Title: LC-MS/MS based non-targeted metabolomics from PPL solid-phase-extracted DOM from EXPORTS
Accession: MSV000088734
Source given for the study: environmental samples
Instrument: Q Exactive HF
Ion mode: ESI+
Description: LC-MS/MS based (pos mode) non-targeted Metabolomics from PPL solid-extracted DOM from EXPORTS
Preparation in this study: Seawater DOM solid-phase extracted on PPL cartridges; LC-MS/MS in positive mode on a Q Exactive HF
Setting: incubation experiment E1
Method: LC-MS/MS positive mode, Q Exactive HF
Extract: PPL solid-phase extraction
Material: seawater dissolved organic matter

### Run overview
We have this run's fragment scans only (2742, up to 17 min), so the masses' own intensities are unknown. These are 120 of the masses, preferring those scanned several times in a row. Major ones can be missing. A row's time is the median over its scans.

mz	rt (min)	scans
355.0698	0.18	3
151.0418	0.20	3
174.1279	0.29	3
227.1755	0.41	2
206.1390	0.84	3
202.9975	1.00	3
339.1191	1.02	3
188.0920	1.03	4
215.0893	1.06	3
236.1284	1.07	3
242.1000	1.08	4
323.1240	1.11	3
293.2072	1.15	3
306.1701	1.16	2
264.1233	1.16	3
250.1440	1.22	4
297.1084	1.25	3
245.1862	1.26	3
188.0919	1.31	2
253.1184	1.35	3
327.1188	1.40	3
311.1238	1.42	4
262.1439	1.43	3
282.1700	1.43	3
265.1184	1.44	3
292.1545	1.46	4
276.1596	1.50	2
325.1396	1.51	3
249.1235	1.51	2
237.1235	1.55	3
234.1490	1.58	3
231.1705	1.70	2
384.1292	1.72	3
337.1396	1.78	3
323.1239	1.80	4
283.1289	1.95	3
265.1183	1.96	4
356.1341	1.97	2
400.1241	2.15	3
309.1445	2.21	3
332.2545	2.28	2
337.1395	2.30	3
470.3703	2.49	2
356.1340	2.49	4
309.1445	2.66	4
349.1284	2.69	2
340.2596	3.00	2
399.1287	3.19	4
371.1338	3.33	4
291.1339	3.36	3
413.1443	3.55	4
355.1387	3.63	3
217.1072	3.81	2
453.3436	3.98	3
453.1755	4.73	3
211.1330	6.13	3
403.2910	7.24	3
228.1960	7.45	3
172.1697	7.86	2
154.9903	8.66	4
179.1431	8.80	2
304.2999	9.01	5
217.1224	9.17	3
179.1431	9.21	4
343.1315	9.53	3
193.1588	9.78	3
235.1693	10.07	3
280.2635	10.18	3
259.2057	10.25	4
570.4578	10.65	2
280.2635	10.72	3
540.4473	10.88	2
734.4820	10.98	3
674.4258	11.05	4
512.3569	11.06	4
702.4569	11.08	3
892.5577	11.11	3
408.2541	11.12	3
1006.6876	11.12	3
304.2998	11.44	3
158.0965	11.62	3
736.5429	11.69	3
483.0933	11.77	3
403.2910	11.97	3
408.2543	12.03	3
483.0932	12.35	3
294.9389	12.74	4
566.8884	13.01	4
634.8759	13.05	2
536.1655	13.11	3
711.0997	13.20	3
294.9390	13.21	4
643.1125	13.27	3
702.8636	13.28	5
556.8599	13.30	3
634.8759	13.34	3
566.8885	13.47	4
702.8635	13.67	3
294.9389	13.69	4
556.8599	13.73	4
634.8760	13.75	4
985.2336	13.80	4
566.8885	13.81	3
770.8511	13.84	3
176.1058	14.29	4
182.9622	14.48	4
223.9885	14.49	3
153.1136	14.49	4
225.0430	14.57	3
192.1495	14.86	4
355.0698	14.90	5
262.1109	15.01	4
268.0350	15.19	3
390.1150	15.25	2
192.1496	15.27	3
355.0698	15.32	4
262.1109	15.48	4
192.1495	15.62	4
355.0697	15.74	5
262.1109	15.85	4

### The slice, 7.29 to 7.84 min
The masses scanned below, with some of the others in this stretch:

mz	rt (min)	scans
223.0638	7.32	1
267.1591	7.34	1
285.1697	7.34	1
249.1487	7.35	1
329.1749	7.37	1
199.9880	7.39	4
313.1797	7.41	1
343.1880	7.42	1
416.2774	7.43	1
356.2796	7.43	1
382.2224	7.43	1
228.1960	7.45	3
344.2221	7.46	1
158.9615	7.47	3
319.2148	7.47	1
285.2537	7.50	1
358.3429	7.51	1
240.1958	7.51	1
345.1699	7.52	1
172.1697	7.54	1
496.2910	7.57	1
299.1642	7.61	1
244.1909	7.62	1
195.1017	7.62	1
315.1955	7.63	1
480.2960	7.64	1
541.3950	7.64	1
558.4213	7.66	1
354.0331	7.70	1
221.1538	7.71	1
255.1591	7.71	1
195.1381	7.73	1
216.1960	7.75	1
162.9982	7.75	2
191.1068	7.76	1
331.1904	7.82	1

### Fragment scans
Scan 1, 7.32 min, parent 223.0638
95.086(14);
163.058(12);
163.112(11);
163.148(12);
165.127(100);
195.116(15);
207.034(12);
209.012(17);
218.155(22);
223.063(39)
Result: Low-mass fragments fit 95.086 C7H11+. No confident formula. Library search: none.

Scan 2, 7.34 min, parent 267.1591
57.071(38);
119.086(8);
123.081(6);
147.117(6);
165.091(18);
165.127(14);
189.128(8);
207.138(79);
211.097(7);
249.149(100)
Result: Likely formula C15H22O4 ([M+H]+, ion C15H23O4+). Confidence 0.75.
Annotated peaks:
- m/z 249.149 C15H21O3+ loss of H2O
- m/z 211.097 C11H15O4+ loss of C4H8
- m/z 207.138 C13H19O2+ loss of C2H4O2
- m/z 189.128 C13H17O+ loss of C2H6O3
- m/z 165.127 C11H17O+
- m/z 165.091 C10H13O2+
- m/z 147.117 C11H15+
- m/z 123.081 C8H11O+
- m/z 119.086 C9H11+
- m/z 57.071 C4H9+

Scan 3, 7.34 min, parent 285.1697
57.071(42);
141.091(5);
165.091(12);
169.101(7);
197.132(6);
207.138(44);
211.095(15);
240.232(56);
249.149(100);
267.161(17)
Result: Likely formula C15H24O5 ([M+H]+, ion C15H25O5+). Confidence 0.81.
Annotated peaks:
- m/z 267.161 C15H23O4+ loss of H2O
- m/z 249.149 C15H21O3+ loss of 2 H2O
- m/z 207.138 C13H19O2+ loss of C2H6O3
- m/z 169.101 C13H13+
- m/z 165.091 C10H13O2+
- m/z 141.091 C8H13O2+
- m/z 57.071 C4H9+

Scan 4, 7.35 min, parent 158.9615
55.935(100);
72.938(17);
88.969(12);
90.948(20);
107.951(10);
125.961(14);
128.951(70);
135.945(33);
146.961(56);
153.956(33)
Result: Likely salt cluster ion. Confidence 0.80.

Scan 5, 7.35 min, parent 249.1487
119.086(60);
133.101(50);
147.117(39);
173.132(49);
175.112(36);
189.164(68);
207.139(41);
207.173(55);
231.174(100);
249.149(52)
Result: Elutes with scan 2, and together they fit one molecule, C15H22O4, as [M+H]+ there and [M+H-H2O]+ here. The ion is then C15H21O3+.
Annotated peaks:
- m/z 249.149 precursor
- m/z 207.139 C13H19O2+ loss of C2H2O
- m/z 175.112 C12H15O+ loss of C3H6O2
- m/z 173.132 C13H17+ loss of C2H4O3
- m/z 147.117 C11H15+
- m/z 133.101 C10H13+
- m/z 119.086 C9H11+

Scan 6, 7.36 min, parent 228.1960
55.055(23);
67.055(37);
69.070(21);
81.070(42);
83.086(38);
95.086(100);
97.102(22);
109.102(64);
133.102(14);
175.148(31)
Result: Ion formula C13H26NO2+; adduct and structure open. Confidence 1.00. Likely class: Fatty Acyls.
Annotated peaks:
- m/z 175.148 C13H19+ loss of 2 H2O + NH3
- m/z 133.102 C10H13+
- m/z 109.102 C8H13+
- m/z 97.102 C7H13+
- m/z 95.086 C7H11+
- m/z 83.086 C6H11+
- m/z 81.070 C6H9+
- m/z 69.070 C5H9+
- m/z 67.055 C5H7+
- m/z 55.055 C4H7+

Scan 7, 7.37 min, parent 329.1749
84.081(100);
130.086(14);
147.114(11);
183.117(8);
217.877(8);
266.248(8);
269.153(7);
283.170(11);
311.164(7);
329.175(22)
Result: Mass differences fit CH2O2 to 283.170. Low-mass fragments fit 130.086 C6H12NO2+, 84.081 C5H10N+. Possible markers: 84.081 (lysine or pipecolate immonium). No confident formula. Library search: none.

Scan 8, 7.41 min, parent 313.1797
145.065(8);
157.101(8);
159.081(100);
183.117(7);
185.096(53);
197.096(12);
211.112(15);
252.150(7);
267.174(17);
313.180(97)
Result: Likely formula C20H24O3 ([M+H]+, ion C20H25O3+). Confidence 0.79. Likely class: Prenol lipids.
Chance of each structure:
- C=C(C)c1ccc2c(c1)C(=O)CC1C(C)(C(=O)O)CCCC21C as [M+H]+ (in silico): 0.09
- 15-Hydroxy-7-oxodehydroabietic acid, CC(C)(O)c1ccc2c(c1)C(=O)CC1C(C)(C(=O)O)CCCC21C as [M+H-H2O]+: 0.08
- other: 0.83
Annotated peaks:
- m/z 313.180 precursor
- m/z 211.112 C15H15O+
- m/z 197.096 C14H13O+
- m/z 185.096 C13H13O+
- m/z 183.117 C14H15+
- m/z 159.081 C11H11O+
- m/z 157.101 C12H13+
- m/z 145.065 C10H9O+

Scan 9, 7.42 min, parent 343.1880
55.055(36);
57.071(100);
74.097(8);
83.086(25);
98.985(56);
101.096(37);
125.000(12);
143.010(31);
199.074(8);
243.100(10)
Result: Likely formula C14H31O7P ([M+H]+, ion C14H32O7P+). Confidence 0.98. Likely class: Organic phosphoric acids and derivatives.
Chance of each structure for C14H31O7P [M+H]+:
- bis(2-butoxyethyl) 2-hydroxyethyl phosphate, CCCCOCCOP(=O)(OCCO)OCCOCCCC: 0.24
- CCCCOCCOCCOP(=O)(O)OCCOCCCC (in silico): 0.05
- other: 0.71
Annotated peaks:
- m/z 243.100 C8H20O6P+
- m/z 199.074 C6H16O5P+
- m/z 143.010 C2H8O5P+
- m/z 125.000 C2H6O4P+
- m/z 101.096 C6H13O+
- m/z 98.985 H4O4P+
- m/z 83.086 C6H11+
- m/z 57.071 C4H9+
- m/z 55.055 C4H7+

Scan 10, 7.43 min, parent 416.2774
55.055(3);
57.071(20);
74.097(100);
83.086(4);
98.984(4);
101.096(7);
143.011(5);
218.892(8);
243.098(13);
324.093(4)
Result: Ion formula C18H43NO7P+; adduct and structure open. Confidence 0.99. Likely class: Organic phosphoric acids and derivatives.
Annotated peaks:
- m/z 143.011 C2H8O5P+
- m/z 101.096 C6H13O+
- m/z 83.086 C6H11+
- m/z 57.071 C4H9+

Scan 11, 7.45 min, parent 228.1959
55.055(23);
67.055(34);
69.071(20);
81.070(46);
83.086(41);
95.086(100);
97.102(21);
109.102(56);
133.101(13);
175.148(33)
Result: Ion formula C13H26NO2+; adduct and structure open. Confidence 1.00. Likely class: Fatty Acyls.
Annotated peaks:
- m/z 175.148 C13H19+ loss of 2 H2O + NH3
- m/z 133.101 C10H13+
- m/z 109.102 C8H13+
- m/z 97.102 C7H13+
- m/z 95.086 C7H11+
- m/z 83.086 C6H11+
- m/z 81.070 C6H9+
- m/z 69.071 C5H9+
- m/z 67.055 C5H7+
- m/z 55.055 C4H7+

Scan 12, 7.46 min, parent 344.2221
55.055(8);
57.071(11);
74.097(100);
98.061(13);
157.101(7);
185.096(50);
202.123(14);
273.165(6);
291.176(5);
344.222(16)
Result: Best ion formula, uncertain: C21H30NO3+. Confidence 0.85.
Annotated peaks:
- m/z 344.222 precursor
- m/z 291.176 C21H23O+ loss of 2 H2O + NH3
- m/z 273.165 C21H21+
- m/z 202.123 C13H16NO+
- m/z 185.096 C13H13O+
- m/z 157.101 C12H13+
- m/z 98.061 C5H8NO+
- m/z 74.097 C4H12N+
- m/z 57.071 C4H9+
- m/z 55.055 C4H7+

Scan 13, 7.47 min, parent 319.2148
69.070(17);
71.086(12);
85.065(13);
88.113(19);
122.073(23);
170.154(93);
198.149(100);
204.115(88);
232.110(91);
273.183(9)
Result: Low-mass fragments fit 170.154 C10H20NO+, 88.113 C5H14N+, 85.065 C5H9O+, 71.086 C5H11+, 69.070 C5H9+. No confident formula. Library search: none.

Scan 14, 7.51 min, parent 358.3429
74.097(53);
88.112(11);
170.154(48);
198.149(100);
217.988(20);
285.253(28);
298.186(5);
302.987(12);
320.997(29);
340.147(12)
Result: Low-mass fragments fit 170.154 C10H20NO+, 88.112 C5H14N+, 74.097 C4H12N+. Tentative formulas, best first: C20H44N3O2+, score 0.14. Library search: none.

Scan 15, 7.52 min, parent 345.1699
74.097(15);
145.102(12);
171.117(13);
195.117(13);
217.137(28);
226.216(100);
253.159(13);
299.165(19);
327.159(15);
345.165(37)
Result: Ion formula C20H25O5+; adduct and structure open. Confidence 1.00.
Annotated peaks:
- m/z 299.165 C19H23O3+ loss of CH2O2
- m/z 253.159 C18H21O+ loss of C2H4O4
- m/z 195.117 C15H15+
- m/z 171.117 C13H15+
- m/z 145.102 C11H13+

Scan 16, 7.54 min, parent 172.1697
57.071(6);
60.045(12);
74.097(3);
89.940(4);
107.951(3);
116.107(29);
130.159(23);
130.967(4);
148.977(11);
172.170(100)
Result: Tentatively N,N-Dibutylacetamide, CCCCN(CCCC)C(C)=O (C10H21NO, [M+H]+). Confidence 0.67. Likely class: Carboxylic acids and derivatives.
Chance of each structure for C10H21NO [M+H]+:
- N,N-Dibutylacetamide, CCCCN(CCCC)C(C)=O: 0.67
- other: 0.33
Annotated peaks:
- m/z 172.170 precursor
- m/z 130.159 C8H20N+ loss of C2H2O
- m/z 116.107 C6H14NO+ loss of C4H8
- m/z 74.097 C4H12N+ loss of C6H10O
- m/z 60.045 C2H6NO+
- m/z 57.071 C4H9+

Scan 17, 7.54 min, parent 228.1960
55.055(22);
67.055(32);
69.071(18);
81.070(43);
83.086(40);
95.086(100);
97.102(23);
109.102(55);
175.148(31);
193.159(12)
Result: Ion formula C13H26NO2+; adduct and structure open. Confidence 1.00. Likely class: Fatty Acyls.
Annotated peaks:
- m/z 193.159 C13H21O+ loss of H2O + NH3
- m/z 175.148 C13H19+ loss of 2 H2O + NH3
- m/z 109.102 C8H13+
- m/z 97.102 C7H13+
- m/z 95.086 C7H11+
- m/z 83.086 C6H11+
- m/z 81.070 C6H9+
- m/z 69.071 C5H9+
- m/z 67.055 C5H7+
- m/z 55.055 C4H7+

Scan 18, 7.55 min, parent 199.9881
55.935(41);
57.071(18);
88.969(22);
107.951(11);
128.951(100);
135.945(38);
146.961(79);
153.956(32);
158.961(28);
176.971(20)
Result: Likely inorganic or metal-containing ion. Confidence 0.80.

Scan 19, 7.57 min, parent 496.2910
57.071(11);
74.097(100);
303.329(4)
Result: Low-mass fragments fit 74.097 C4H12N+. Tentative formulas, best first: C26H42NO8+, score 0.32. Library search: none.

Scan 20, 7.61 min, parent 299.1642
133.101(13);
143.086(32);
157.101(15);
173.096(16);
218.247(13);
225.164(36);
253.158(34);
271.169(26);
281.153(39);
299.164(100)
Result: Ion formula C19H23O3+; adduct and structure open. Confidence 1.00.
Annotated peaks:
- m/z 299.164 precursor
- m/z 271.169 C18H23O2+ loss of CO
- m/z 225.164 C17H21+ loss of C2H2O3
- m/z 173.096 C12H13O+
- m/z 157.101 C12H13+
- m/z 143.086 C11H11+
- m/z 133.101 C10H13+

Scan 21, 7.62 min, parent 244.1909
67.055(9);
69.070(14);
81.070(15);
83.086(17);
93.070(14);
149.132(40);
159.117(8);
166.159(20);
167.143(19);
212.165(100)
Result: Likely formula C13H25NO3 ([M+H]+, ion C13H26NO3+). Confidence 0.98. Likely class: Fatty Acyls.
Annotated peaks:
- m/z 212.165 C12H22NO2+ loss of CH4O
- m/z 167.143 C11H19O+ loss of C2H7NO2
- m/z 166.159 C11H20N+ loss of C2H6O3
- m/z 159.117 C12H15+
- m/z 149.132 C11H17+
- m/z 93.070 C7H9+
- m/z 83.086 C6H11+
- m/z 81.070 C6H9+
- m/z 69.070 C5H9+
- m/z 67.055 C5H7+

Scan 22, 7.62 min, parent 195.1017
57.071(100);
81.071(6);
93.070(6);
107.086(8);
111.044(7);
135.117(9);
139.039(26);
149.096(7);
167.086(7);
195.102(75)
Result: Likely formula C11H14O3 ([M+H]+, ion C11H15O3+). Confidence 0.93.
Annotated peaks:
- m/z 195.102 precursor
- m/z 149.096 C10H13O+ loss of CH2O2
- m/z 139.039 C7H7O3+ loss of C4H8
- m/z 111.044 C6H7O2+ loss of C5H8O
- m/z 107.086 C8H11+ loss of C3H4O3
- m/z 93.070 C7H9+
- m/z 81.071 C6H9+
- m/z 57.071 C4H9+

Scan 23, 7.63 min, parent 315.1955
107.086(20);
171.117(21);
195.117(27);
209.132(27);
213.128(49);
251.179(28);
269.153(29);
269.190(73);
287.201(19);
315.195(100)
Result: Ion formula C20H27O3+; adduct and structure open. Confidence 1.00.
Annotated peaks:
- m/z 315.195 precursor
- m/z 287.201 C19H27O2+ loss of CO
- m/z 251.179 C19H23+ loss of CH2O2 + H2O
- m/z 213.128 C15H17O+
- m/z 195.117 C15H15+
- m/z 171.117 C13H15+
- m/z 107.086 C8H11+

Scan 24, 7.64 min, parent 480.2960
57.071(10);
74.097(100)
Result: Best ion formula, uncertain: C26H42NO7+. This ion alone may not settle the call. Confidence 0.74.
Annotated peaks:
- m/z 74.097 C4H12N+
- m/z 57.071 C4H9+

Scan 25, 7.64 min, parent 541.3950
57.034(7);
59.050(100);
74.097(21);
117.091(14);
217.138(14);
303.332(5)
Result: Likely PPG (9), CC(O)COC(C)COC(C)COC(C)COC(C)COC(C)COC(C)COC(C)COC(C)CO (C27H56O10, [M+H]+). Confidence 0.71. Likely class: Organooxygen compounds.
Chance of each structure for C27H56O10 [M+H]+:
- PPG (9), CC(O)COC(C)COC(C)COC(C)COC(C)COC(C)COC(C)COC(C)COC(C)CO: 0.71
- other: 0.29
Annotated peaks:
- m/z 117.091 C6H13O2+
- m/z 59.050 C3H7O+
- m/z 57.034 C3H5O+

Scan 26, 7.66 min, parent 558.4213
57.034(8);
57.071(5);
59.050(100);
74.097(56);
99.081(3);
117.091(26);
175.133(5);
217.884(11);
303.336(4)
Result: Elutes with scan 25, and the two masses fit one molecule, C27H56O10, as [M+H]+ there and [M+NH4]+ here. The ion is then C27H60NO10+.
Annotated peaks:
- m/z 175.133 C9H19O3+
- m/z 117.091 C6H13O2+
- m/z 59.050 C3H7O+
- m/z 57.071 C4H9+
- m/z 57.034 C3H5O+

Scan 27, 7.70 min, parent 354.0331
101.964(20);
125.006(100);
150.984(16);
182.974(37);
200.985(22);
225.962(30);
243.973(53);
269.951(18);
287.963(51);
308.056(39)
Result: Likely inorganic or metal-containing ion. Confidence 0.80.

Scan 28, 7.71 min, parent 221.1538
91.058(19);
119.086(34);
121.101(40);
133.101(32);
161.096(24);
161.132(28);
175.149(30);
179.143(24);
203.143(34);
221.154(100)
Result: Ion formula C14H21O2+; adduct and structure open. Confidence 0.99.
Annotated peaks:
- m/z 221.154 precursor
- m/z 203.143 C14H19O+ loss of H2O
- m/z 179.143 C12H19O+ loss of C2H2O
- m/z 175.149 C13H19+ loss of CH2O2
- m/z 161.132 C12H17+ loss of C2H4O2
- m/z 161.096 C11H13O+ loss of C3H8O
- m/z 133.101 C10H13+ loss of C4H8O2
- m/z 121.101 C9H13+
- m/z 119.086 C9H11+

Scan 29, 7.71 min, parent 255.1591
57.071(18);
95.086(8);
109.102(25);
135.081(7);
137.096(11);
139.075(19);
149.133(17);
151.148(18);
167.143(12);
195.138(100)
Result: Ion formula C14H23O4+; adduct and structure open. Confidence 0.99.
Annotated peaks:
- m/z 195.138 C12H19O2+ loss of C2H4O2
- m/z 167.143 C11H19O+ loss of C3H4O3
- m/z 151.148 C11H19+
- m/z 149.133 C11H17+
- m/z 139.075 C8H11O2+
- m/z 137.096 C9H13O+
- m/z 135.081 C9H11O+
- m/z 109.102 C8H13+
- m/z 95.086 C7H11+
- m/z 57.071 C4H9+

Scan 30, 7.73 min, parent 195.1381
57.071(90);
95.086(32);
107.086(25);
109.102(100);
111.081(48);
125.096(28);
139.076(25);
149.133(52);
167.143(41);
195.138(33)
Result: Ion formula C12H19O2+; adduct and structure open. Confidence 1.00.
Annotated peaks:
- m/z 195.138 precursor
- m/z 167.143 C11H19O+ loss of CO
- m/z 149.133 C11H17+ loss of CH2O2
- m/z 139.076 C8H11O2+ loss of C4H8
- m/z 125.096 C8H13O+ loss of C4H6O
- m/z 111.081 C7H11O+ loss of C5H8O
- m/z 109.102 C8H13+ loss of C4H6O2
- m/z 107.086 C8H11+ loss of C4H8O2
- m/z 95.086 C7H11+
- m/z 57.071 C4H9+

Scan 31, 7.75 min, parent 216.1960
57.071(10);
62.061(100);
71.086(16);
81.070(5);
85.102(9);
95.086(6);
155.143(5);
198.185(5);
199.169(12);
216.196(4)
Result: Ion formula C12H26NO2+; adduct and structure open. Confidence 1.00. Likely class: Organonitrogen compounds.
Annotated peaks:
- m/z 216.196 precursor
- m/z 199.169 C12H23O2+ loss of NH3
- m/z 198.185 C12H24NO+ loss of H2O
- m/z 155.143 C10H19O+ loss of C2H7NO
- m/z 95.086 C7H11+
- m/z 85.102 C6H13+
- m/z 81.070 C6H9+
- m/z 71.086 C5H11+
- m/z 62.061 C2H8NO+
- m/z 57.071 C4H9+

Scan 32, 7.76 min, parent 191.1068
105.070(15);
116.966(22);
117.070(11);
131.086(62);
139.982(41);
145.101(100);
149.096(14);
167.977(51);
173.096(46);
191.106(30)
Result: Ion formula C12H15O2+; adduct and structure open. Confidence 1.00.
Chance of each structure for C12H14O2 [M+H]+:
- Ligustilide, CCCC=C1OC(=O)C2=C1CCC=C2: 0.14
- other: 0.86
Annotated peaks:
- m/z 191.106 precursor
- m/z 173.096 C12H13O+ loss of H2O
- m/z 149.096 C10H13O+ loss of C2H2O
- m/z 145.101 C11H13+ loss of CH2O2
- m/z 131.086 C10H11+ loss of C2H4O2
- m/z 117.070 C9H9+ loss of C3H6O2
- m/z 105.070 C8H9+ loss of C4H6O2

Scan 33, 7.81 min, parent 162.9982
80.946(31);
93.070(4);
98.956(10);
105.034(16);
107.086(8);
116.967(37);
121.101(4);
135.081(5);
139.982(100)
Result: Likely inorganic or metal-containing ion. This scan alone may not settle the call. Confidence 0.78.

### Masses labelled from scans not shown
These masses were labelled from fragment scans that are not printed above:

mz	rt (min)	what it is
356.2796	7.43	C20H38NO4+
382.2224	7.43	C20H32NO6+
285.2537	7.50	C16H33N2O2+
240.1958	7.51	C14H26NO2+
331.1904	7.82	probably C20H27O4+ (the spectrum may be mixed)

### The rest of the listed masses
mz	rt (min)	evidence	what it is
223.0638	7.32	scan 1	unknown
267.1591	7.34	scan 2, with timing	probably [M+H-H2O]+ of the molecule that gives 285.1697 (C15H24O5)
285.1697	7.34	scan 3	probably C15H24O5 [M+H]+
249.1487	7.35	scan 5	C15H21O3+
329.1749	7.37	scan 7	unknown
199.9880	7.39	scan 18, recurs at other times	probably an inorganic or metal-containing ion (perhaps background, or a peak's tail)
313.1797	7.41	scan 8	probably C20H24O3 [M+H]+
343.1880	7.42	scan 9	probably C14H31O7P [M+H]+
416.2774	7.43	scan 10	C18H43NO7P+
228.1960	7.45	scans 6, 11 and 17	C13H26NO2+
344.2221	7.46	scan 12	tentatively C21H30NO3+
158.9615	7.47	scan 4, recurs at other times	probably a salt cluster ion (perhaps background, or a peak's tail)
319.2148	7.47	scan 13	unknown
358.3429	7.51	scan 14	unknown
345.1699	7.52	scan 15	C20H25O5+
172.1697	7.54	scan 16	tentatively N,N-Dibutylacetamide, C10H21NO [M+H]+, usually a lab contaminant
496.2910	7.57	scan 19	unknown
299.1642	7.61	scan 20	C19H23O3+
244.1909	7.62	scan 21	probably C13H25NO3 [M+H]+
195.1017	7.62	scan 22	probably C11H14O3 [M+H]+
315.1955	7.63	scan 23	C20H27O3+
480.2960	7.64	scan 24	tentatively C26H42NO7+
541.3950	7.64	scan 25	likely PPG (9), C27H56O10 [M+H]+, usually a lab contaminant
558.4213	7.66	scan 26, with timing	probably [M+NH4]+ of the molecule that gives 541.3950 (likely PPG (9)), usually a lab contaminant
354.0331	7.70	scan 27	probably an inorganic or metal-containing ion
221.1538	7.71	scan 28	C14H21O2+
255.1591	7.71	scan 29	C14H23O4+
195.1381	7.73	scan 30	C12H19O2+
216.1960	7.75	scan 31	C12H26NO2+
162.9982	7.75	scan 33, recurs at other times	probably an inorganic or metal-containing ion (perhaps background, or a peak's tail)
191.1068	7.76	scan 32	C12H15O2+

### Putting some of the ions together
- At 7.34 min, 2 masses probably come from one molecule, C15H24O5: 285.1697 [M+H]+ and 267.1591 [M+H-H2O]+.
- At 7.64 min, 2 masses probably come from one molecule, likely PPG (9) (C27H56O10), usually a lab contaminant: 541.3950 [M+H]+ and 558.4213 [M+NH4]+.